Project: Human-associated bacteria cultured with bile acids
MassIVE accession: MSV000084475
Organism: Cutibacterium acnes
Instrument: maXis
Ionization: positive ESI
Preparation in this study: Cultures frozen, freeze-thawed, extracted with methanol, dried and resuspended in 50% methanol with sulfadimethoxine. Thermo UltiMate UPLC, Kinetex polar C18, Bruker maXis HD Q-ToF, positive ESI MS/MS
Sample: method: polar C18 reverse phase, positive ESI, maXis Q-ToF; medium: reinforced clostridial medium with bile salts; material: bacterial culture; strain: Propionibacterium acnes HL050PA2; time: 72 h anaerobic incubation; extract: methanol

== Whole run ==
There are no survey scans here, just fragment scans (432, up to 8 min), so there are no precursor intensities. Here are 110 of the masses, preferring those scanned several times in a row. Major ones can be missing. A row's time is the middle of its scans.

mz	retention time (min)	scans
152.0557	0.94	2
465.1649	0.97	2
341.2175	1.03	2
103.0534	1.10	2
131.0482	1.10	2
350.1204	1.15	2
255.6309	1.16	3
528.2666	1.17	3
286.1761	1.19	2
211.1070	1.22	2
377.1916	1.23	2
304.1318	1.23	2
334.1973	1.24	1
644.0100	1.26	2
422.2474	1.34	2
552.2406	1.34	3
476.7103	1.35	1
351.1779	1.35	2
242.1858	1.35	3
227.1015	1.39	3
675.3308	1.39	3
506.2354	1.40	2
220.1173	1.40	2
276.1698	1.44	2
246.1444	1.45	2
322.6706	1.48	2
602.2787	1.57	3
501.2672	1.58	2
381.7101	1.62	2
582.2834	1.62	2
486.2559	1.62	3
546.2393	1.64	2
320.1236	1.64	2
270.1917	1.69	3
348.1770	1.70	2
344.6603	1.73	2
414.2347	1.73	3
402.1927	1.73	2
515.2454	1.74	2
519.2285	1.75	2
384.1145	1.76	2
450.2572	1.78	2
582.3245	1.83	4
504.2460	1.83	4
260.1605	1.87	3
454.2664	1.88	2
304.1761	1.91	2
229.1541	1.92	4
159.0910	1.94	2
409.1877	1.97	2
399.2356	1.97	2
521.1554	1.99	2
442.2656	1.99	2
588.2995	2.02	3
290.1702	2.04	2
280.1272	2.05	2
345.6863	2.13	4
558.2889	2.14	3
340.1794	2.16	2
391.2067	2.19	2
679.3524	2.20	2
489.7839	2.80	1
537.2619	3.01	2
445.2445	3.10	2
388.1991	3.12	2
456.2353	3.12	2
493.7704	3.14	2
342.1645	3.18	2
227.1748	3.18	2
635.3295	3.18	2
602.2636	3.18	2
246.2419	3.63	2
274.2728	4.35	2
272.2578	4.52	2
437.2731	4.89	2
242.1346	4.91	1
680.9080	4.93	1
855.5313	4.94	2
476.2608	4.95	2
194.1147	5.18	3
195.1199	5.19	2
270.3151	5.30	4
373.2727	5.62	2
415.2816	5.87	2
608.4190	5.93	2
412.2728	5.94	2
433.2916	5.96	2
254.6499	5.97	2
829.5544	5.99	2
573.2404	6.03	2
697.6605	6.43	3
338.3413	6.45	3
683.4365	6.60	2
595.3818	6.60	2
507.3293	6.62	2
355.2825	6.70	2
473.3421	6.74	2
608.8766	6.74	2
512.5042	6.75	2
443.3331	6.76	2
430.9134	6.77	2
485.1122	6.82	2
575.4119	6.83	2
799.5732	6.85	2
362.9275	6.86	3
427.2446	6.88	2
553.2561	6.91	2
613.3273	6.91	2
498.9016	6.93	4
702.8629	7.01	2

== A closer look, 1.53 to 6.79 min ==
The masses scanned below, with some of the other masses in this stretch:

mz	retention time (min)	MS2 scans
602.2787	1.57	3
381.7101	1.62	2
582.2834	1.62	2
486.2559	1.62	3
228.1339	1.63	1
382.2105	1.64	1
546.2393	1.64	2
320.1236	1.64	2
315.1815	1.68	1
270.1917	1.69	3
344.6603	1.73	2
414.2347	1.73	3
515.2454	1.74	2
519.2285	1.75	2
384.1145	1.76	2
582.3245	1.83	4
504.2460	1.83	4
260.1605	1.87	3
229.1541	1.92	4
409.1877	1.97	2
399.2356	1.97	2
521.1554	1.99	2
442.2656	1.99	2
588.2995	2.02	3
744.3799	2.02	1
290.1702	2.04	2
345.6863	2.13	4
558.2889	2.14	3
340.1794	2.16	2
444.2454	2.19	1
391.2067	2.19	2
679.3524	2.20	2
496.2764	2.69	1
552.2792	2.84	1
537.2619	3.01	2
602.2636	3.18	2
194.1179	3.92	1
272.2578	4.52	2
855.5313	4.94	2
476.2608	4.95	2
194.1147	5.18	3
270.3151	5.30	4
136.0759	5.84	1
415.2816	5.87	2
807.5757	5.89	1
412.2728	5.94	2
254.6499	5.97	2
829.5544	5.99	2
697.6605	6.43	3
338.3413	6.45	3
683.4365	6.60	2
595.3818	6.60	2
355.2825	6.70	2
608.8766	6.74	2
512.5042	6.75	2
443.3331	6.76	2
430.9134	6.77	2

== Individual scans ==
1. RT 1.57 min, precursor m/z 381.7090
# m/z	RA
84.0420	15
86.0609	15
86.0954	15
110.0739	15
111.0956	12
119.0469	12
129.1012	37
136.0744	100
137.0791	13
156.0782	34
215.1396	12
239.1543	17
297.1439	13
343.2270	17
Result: Low-mass fragments fit 86.0609 C4H8NO+.

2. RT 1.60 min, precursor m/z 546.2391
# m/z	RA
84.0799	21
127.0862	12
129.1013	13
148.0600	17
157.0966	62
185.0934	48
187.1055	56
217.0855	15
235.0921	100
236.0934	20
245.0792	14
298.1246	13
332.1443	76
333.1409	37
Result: Ion formula probably C22H36N5O11+. This scan alone may not settle the call. (p = 0.79).
Peaks: m/z 84.0799 C5H10N+; m/z 127.0862 C6H11N2O+; m/z 129.1013 C6H13N2O+; m/z 148.0600 C5H10NO4+; m/z 157.0966 C7H13N2O2+; m/z 217.0855 C13H13O3+; m/z 235.0921 C8H15N2O6+; m/z 245.0792 C12H11N3O3+•; m/z 298.1246 C9H20N3O8+; m/z 332.1443 C13H22N3O7+

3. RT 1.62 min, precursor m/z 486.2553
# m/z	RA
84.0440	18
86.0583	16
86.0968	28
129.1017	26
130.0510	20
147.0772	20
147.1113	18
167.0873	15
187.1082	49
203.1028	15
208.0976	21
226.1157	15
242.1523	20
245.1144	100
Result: Ion formula probably C21H36N5O8+. This scan alone may not settle the call. (p = 0.69).
Peaks: m/z 84.0440 C4H6NO+; m/z 86.0968 C5H12N+; m/z 129.1017 C6H13N2O+; m/z 147.0772 C5H11N2O3+; m/z 187.1082 C8H15N2O3+; m/z 203.1028 C8H15N2O4+; m/z 208.0976 C11H14NO3+; m/z 245.1144 C10H17N2O5+

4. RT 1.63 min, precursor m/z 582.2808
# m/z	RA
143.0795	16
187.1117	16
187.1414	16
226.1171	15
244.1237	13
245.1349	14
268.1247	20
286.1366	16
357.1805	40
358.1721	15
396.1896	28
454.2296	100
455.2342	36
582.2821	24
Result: No confident match or formula.

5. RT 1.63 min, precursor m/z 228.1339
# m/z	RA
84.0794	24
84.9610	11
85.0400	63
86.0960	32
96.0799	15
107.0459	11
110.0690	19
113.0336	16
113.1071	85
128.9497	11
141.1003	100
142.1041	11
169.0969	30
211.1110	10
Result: Likely formula C10H17N3O3 ([M+H]+, ion C10H18N3O3+). (p = 0.93). Class: Carboxylic acids and derivatives.
Peaks: m/z 85.0400 C3H5N2O+; m/z 86.0960 C5H12N+; m/z 96.0799 C6H10N+; m/z 107.0459 C2H7N2O3+; m/z 113.0336 C4H5N2O2+; m/z 113.1071 C6H13N2+; m/z 169.0969 C8H13N2O2+
Candidates for C10H17N3O3 [M+H]+, with the chance of each: CC(C)CC1NC(=O)C(CC(N)=O)NC1=O: 13%; Cordycedipeptide A, CCC(C)C1NC(=O)C(CC(N)=O)NC1=O: 13%; not listed: 74%

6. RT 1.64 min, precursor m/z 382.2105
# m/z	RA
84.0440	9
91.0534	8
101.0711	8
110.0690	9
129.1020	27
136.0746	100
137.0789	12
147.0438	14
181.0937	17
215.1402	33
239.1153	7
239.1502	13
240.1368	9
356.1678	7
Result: Low-mass fragments fit 101.0711 C4H9N2O+, 91.0534 C7H7+, 84.0440 C4H6NO+.

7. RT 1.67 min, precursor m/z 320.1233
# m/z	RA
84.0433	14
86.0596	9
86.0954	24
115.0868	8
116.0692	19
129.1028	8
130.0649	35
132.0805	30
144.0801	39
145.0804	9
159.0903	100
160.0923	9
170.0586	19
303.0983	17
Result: Composition C15H18N3O5+; not identified further. This scan alone may not settle the call.

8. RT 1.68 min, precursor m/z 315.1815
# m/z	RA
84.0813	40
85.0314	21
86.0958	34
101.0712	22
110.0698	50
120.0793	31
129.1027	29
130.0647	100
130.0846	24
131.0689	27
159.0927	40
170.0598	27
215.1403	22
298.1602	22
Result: Ion formula probably C17H23N4O2+.

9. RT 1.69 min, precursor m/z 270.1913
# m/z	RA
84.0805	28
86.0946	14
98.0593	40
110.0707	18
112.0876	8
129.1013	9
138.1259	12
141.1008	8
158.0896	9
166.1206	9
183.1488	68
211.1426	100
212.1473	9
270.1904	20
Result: Likely formula C12H23N5O2 ([M+H]+, ion C12H24N5O2+). (p = 0.94). Class: Carboxylic acids and derivatives.
Peaks: m/z 84.0805 C5H10N+; m/z 98.0593 C5H8NO+; m/z 110.0707 C5H8N3+; m/z 112.0876 C5H10N3+; m/z 183.1488 C10H19N2O+; m/z 211.1426 C9H17N5O+•; m/z 270.1904 C12H24N5O2+ precursor
Candidates for C12H23N5O2 [M+H]+, with the chance of each: cyclo(L-Leu-Arg), CC(C)CC1NC(=O)C(CCCNC(=N)N)NC1=O: 49%; CCC(C)C1NC(=O)C(CCCNC(=N)N)NC1=O (in silico): 8%; not listed: 43%

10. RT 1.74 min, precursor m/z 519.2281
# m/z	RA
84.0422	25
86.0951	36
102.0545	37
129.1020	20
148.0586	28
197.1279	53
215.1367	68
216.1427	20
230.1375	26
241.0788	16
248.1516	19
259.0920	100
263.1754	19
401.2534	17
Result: Likely formula C21H34N4O11 ([M+H]+, ion C21H35N4O11+). (p = 0.93). Class: Polypeptides.
Peaks: m/z 102.0545 C4H8NO2+; m/z 129.1020 C6H13N2O+; m/z 197.1279 C10H17N2O2+; m/z 241.0788 C5H13N4O7+; m/z 248.1516 C14H20N2O2+•; m/z 259.0920 C10H15N2O6+; m/z 263.1754 C15H23N2O2+; m/z 401.2534 C19H35N3O6+•
Candidates for C21H34N4O11 [M+H]+, with the chance of each: CC(C)CC(NC(=O)C(N)CCC(=O)O)C(=O)NC(CCC(=O)O)C(=O)NC(CCC(=O)O)C(=O)O (in silico): 9%; CCC(C)C(NC(=O)C(N)CCC(=O)O)C(=O)NC(CCC(=O)O)C(=O)NC(CCC(=O)O)C(=O)O (in silico): 4%; not listed: 87%

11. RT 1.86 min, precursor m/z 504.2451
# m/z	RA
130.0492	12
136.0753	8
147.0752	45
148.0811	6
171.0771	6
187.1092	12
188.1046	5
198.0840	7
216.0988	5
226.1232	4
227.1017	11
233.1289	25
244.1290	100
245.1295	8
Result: Likely formula C24H33N5O7 ([M+H]+, ion C24H34N5O7+). (p = 0.95). Class: Polypeptides.
Peaks: m/z 130.0492 C5H8NO3+; m/z 136.0753 C8H10NO+; m/z 171.0771 C7H11N2O3+; m/z 216.0988 C8H14N3O4+; m/z 226.1232 C15H16NO+; m/z 227.1017 C10H15N2O4+; m/z 233.1289 C13H17N2O2+; m/z 244.1290 C10H18N3O4+
Candidates for C24H33N5O7 [M+H]+, with the chance of each: NC(=O)CCC(NC(=O)C1CCCN1C(=O)C(Cc1ccc(O)cc1)NC(=O)C1CCCN1)C(=O)O (in silico): 21%; not listed: 79%

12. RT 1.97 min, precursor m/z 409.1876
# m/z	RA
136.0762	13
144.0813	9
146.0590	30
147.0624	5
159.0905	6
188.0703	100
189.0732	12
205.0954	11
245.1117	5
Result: Composition C22H25N4O4+; not identified further. (p = 0.99). Class: Indoles and derivatives.
Peaks: m/z 136.0762 C8H10NO+; m/z 144.0813 C10H10N+; m/z 146.0590 C7H6N4+•; m/z 188.0703 C11H10NO2+

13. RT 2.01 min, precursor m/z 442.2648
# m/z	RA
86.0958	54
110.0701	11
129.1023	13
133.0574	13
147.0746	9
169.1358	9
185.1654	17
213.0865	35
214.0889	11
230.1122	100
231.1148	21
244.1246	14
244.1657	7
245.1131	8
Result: Likely formula C20H35N5O6 ([M+H]+, ion C20H36N5O6+). (p = 0.94).
Peaks: m/z 86.0958 C5H12N+; m/z 129.1023 C6H13N2O+; m/z 185.1654 C10H21N2O+; m/z 213.0865 C9H13N2O4+; m/z 230.1122 C9H16N3O4+; m/z 244.1246 C5H18N5O6+; m/z 244.1657 C11H22N3O3+; m/z 245.1131 C10H17N2O5+
Candidates for C20H35N5O6 [M+H]+, with the chance of each: CC(C)CC(N)C(=O)NC(C(=O)N1CCCC1C(=O)NC(CC(N)=O)C(=O)O)C(C)C (in silico): 9%; CCC(C)C(N)C(=O)NC(C(=O)N1CCCC1C(=O)NC(CC(N)=O)C(=O)O)C(C)C (in silico): 6%; not listed: 85%

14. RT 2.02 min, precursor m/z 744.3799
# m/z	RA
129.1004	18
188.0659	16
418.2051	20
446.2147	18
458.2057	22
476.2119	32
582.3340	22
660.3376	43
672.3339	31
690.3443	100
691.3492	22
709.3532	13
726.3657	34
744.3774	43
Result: Formula only (level 4): C39H47F2N9O4, [M+H]+.
Peaks: m/z 188.0659 C6H10N3O4+; m/z 726.3657 C39H46F2N9O3+; m/z 744.3774 C39H48F2N9O4+ precursor

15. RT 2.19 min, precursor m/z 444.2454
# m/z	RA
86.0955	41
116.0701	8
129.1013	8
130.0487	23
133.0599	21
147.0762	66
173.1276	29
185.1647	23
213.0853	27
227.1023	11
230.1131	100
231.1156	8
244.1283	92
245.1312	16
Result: Likely formula C19H33N5O7 ([M+H]+, ion C19H34N5O7+). (p = 0.94).
Peaks: m/z 86.0955 C5H12N+; m/z 116.0701 C5H10NO2+; m/z 129.1013 C6H13N2O+; m/z 133.0599 C4H9N2O3+; m/z 147.0762 C5H11N2O3+; m/z 173.1276 C8H17N2O2+; m/z 185.1647 C10H21N2O+; m/z 227.1023 C10H15N2O4+; m/z 230.1131 C9H16N3O4+; m/z 244.1283 C10H18N3O4+

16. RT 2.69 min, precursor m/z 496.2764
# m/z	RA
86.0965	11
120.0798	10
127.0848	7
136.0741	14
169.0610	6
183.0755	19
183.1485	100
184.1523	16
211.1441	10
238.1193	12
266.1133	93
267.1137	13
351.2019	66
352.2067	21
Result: Likely formula C23H37N5O7 ([M+H]+, ion C23H38N5O7+). (p = 0.97). Class: Polypeptides.
Peaks: m/z 86.0965 C5H12N+; m/z 120.0798 C8H10N+; m/z 136.0741 C6H8N4+•; m/z 169.0610 C7H9N2O3+; m/z 183.0755 C8H11N2O3+; m/z 183.1485 C10H19N2O+; m/z 211.1441 C11H19N2O2+; m/z 238.1193 C11H16N3O3+; m/z 266.1133 C12H16N3O4+; m/z 351.2019 C17H27N4O4+
Candidates for C23H37N5O7 [M+H]+, with the chance of each: CCC(C)C(NC(=O)C1CCCN1C(=O)CNC(=O)C1CCC(=O)N1)C(=O)NC(C(=O)O)C(C)C (in silico): 15%; CC(C)CC(NC(=O)C1CCCN1C(=O)CNC(=O)C1CCC(=O)N1)C(=O)NC(C(=O)O)C(C)C (in silico): 4%; not listed: 81%

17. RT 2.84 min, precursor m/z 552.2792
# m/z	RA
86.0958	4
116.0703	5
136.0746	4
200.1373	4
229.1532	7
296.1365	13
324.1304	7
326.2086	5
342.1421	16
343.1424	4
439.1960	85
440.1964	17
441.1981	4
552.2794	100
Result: Likely formula C27H39N5O6 ([M+Na]+, ion C27H39N5NaO6+). (p = 0.97). Class: Polypeptides.
Peaks: m/z 86.0958 C5H12N+; m/z 116.0703 C5H10NO2+; m/z 200.1373 C7H19N3NaO2+; m/z 343.1424 C20H20N2NaO2+; m/z 552.2794 C27H39N5NaO6+ precursor
Candidates for C27H39N5O6 [M+Na]+, with the chance of each: CCC(C)C(NC(=O)C1CCCN1C(=O)C(Cc1ccccc1)NC(=O)C1CCCN1C(=O)CN)C(=O)O: 48%; CC(C)CC(NC(=O)C1CCCN1C(=O)C(Cc1ccccc1)NC(=O)C1CCCN1C(=O)CN)C(=O)O: 11%; not listed: 41%

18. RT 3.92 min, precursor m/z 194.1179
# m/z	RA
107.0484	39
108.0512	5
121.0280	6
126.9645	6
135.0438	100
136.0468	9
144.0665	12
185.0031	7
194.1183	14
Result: Composition C11H16NO2+; not identified further. (p = 1.00).
Peaks: m/z 107.0484 C7H7O+; m/z 121.0280 C7H5O2+; m/z 135.0438 C8H7O2+; m/z 194.1183 C11H16NO2+ precursor
Candidates, with the chance of each: (4-carboxyphenyl)methyl-trimethylazanium, C[N+](C)(C)Cc1ccc(C(=O)O)cc1 as [M]+: 14%; 2-phenyl-2-(trimethylazaniumyl)acetate, C[N+](C)(C)C(C(=O)[O-])c1ccccc1 as [M+H]+: 3%; C[N+](C)(C)CC(=O)c1ccc(O)cc1 as [M]+ (in silico): 3%; not listed: 80%

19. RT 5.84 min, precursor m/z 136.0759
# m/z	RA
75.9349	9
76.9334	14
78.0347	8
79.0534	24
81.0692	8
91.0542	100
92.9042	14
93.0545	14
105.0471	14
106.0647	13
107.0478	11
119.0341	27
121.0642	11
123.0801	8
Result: Composition C8H10NO+; not identified further. (p = 0.99).
Peaks: m/z 78.0347 C5H4N+; m/z 79.0534 C6H7+; m/z 81.0692 C6H9+; m/z 91.0542 C7H7+; m/z 106.0647 C7H8N+

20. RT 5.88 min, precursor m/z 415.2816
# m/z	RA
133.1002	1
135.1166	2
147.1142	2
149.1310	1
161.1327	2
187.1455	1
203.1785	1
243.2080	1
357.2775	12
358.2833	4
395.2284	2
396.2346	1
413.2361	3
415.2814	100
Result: Composition C24H40NaO4+; not identified further. (p = 1.00). Class: Steroids and steroid derivatives.
Peaks: m/z 133.1002 C10H13+; m/z 135.1166 C10H15+; m/z 161.1327 C12H17+; m/z 203.1785 C15H23+; m/z 415.2814 C24H40NaO4+ precursor

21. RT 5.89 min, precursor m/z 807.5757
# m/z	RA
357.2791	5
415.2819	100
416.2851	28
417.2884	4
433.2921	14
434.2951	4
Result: Composition C48H80NaO8+; not identified further. (p = 0.97). Class: Steroids and steroid derivatives.
Peaks: m/z 357.2791 C24H37O2+

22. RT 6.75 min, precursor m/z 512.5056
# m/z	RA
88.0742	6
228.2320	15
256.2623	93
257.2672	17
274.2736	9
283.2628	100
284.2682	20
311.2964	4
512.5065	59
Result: Composition C32H66NO3+; not identified further. (p = 0.99).
Peaks: m/z 228.2320 C14H30NO+; m/z 256.2623 C16H34NO+; m/z 274.2736 C16H36NO2+; m/z 283.2628 C18H35O2+; m/z 512.5065 C32H66NO3+ precursor

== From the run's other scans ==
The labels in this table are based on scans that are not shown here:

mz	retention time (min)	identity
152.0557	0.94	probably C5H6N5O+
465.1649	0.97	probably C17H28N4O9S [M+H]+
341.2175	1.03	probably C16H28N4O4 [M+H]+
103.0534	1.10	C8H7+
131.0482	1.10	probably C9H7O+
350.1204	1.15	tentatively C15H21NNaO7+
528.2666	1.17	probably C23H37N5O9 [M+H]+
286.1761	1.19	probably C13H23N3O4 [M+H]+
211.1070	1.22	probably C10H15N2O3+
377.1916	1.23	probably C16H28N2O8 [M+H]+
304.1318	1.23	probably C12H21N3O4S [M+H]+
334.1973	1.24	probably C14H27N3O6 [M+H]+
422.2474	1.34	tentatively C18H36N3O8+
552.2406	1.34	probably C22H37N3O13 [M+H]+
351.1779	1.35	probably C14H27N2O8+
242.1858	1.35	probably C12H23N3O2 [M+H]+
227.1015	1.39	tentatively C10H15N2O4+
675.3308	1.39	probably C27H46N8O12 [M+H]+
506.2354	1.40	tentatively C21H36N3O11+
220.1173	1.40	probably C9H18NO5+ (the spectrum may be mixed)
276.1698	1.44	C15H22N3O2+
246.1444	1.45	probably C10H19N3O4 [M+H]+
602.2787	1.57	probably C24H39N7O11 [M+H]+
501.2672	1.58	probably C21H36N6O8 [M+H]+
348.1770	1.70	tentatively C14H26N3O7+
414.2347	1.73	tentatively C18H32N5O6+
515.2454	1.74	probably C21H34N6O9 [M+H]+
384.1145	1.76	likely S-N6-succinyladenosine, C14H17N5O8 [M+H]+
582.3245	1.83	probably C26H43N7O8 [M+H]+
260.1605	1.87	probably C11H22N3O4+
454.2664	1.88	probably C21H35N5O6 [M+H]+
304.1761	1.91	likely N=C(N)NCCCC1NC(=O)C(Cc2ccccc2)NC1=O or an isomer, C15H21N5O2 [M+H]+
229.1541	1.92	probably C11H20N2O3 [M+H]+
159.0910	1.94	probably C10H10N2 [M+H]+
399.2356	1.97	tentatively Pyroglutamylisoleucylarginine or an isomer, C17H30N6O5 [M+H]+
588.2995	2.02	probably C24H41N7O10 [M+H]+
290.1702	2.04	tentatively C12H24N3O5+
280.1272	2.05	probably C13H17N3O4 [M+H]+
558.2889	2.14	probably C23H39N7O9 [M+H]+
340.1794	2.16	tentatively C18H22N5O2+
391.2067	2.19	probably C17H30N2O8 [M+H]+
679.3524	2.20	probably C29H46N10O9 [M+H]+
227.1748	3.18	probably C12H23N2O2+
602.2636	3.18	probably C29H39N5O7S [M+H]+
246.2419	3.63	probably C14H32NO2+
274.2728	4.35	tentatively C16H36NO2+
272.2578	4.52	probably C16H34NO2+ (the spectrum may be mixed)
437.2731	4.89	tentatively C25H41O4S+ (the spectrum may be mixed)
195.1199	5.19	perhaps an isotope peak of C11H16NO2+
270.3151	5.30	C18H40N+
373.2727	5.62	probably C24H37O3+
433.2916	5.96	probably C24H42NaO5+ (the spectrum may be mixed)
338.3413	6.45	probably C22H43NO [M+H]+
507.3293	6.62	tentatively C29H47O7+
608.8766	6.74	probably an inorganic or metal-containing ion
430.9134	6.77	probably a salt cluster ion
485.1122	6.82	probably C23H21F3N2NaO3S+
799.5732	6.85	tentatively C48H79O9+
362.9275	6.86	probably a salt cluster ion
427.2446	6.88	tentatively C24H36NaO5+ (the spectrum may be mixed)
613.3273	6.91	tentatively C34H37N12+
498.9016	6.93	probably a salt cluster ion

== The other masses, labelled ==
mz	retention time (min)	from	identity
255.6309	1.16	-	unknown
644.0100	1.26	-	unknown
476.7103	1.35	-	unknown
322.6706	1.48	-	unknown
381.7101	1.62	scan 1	unknown
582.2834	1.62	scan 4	unknown
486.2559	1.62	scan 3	tentatively C21H36N5O8+
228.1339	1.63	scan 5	probably C10H17N3O3 [M+H]+
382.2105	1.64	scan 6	unknown
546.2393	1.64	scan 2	tentatively C22H36N5O11+
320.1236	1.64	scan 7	probably C15H18N3O5+
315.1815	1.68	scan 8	tentatively C17H23N4O2+
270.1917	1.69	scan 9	probably C12H23N5O2 [M+H]+
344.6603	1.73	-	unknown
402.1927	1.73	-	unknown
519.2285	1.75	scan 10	probably C21H34N4O11 [M+H]+
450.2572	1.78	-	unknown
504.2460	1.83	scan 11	probably C24H33N5O7 [M+H]+
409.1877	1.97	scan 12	C22H25N4O4+
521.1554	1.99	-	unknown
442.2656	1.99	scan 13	probably C20H35N5O6 [M+H]+
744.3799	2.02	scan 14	probably C39H47F2N9O4 [M+H]+
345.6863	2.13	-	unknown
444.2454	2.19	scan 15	probably C19H33N5O7 [M+H]+
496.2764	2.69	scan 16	probably C23H37N5O7 [M+H]+
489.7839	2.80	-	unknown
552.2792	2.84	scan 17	probably C27H39N5O6 [M+Na]+
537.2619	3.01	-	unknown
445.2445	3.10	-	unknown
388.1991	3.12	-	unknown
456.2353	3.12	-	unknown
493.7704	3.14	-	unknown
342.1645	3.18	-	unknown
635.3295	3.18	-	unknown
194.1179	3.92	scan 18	C11H16NO2+
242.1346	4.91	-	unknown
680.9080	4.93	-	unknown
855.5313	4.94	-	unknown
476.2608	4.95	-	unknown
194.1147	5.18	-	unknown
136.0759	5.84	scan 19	C8H10NO+
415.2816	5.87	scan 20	C24H40NaO4+
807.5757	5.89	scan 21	C48H80NaO8+
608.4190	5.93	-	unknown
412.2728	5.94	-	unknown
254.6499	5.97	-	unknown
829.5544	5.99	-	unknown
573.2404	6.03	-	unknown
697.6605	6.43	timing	probably [2M+Na]+ of the molecule that gives 338.3413 (C22H43NO)
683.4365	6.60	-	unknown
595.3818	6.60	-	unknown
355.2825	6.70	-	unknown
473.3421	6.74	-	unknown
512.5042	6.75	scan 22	C32H66NO3+
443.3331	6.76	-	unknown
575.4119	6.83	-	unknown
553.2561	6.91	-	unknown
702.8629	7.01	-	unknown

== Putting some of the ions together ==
- At 6.45 min, 2 masses probably come from one molecule, C22H43NO: 338.3413 [M+H]+ and 697.6605 [2M+Na]+.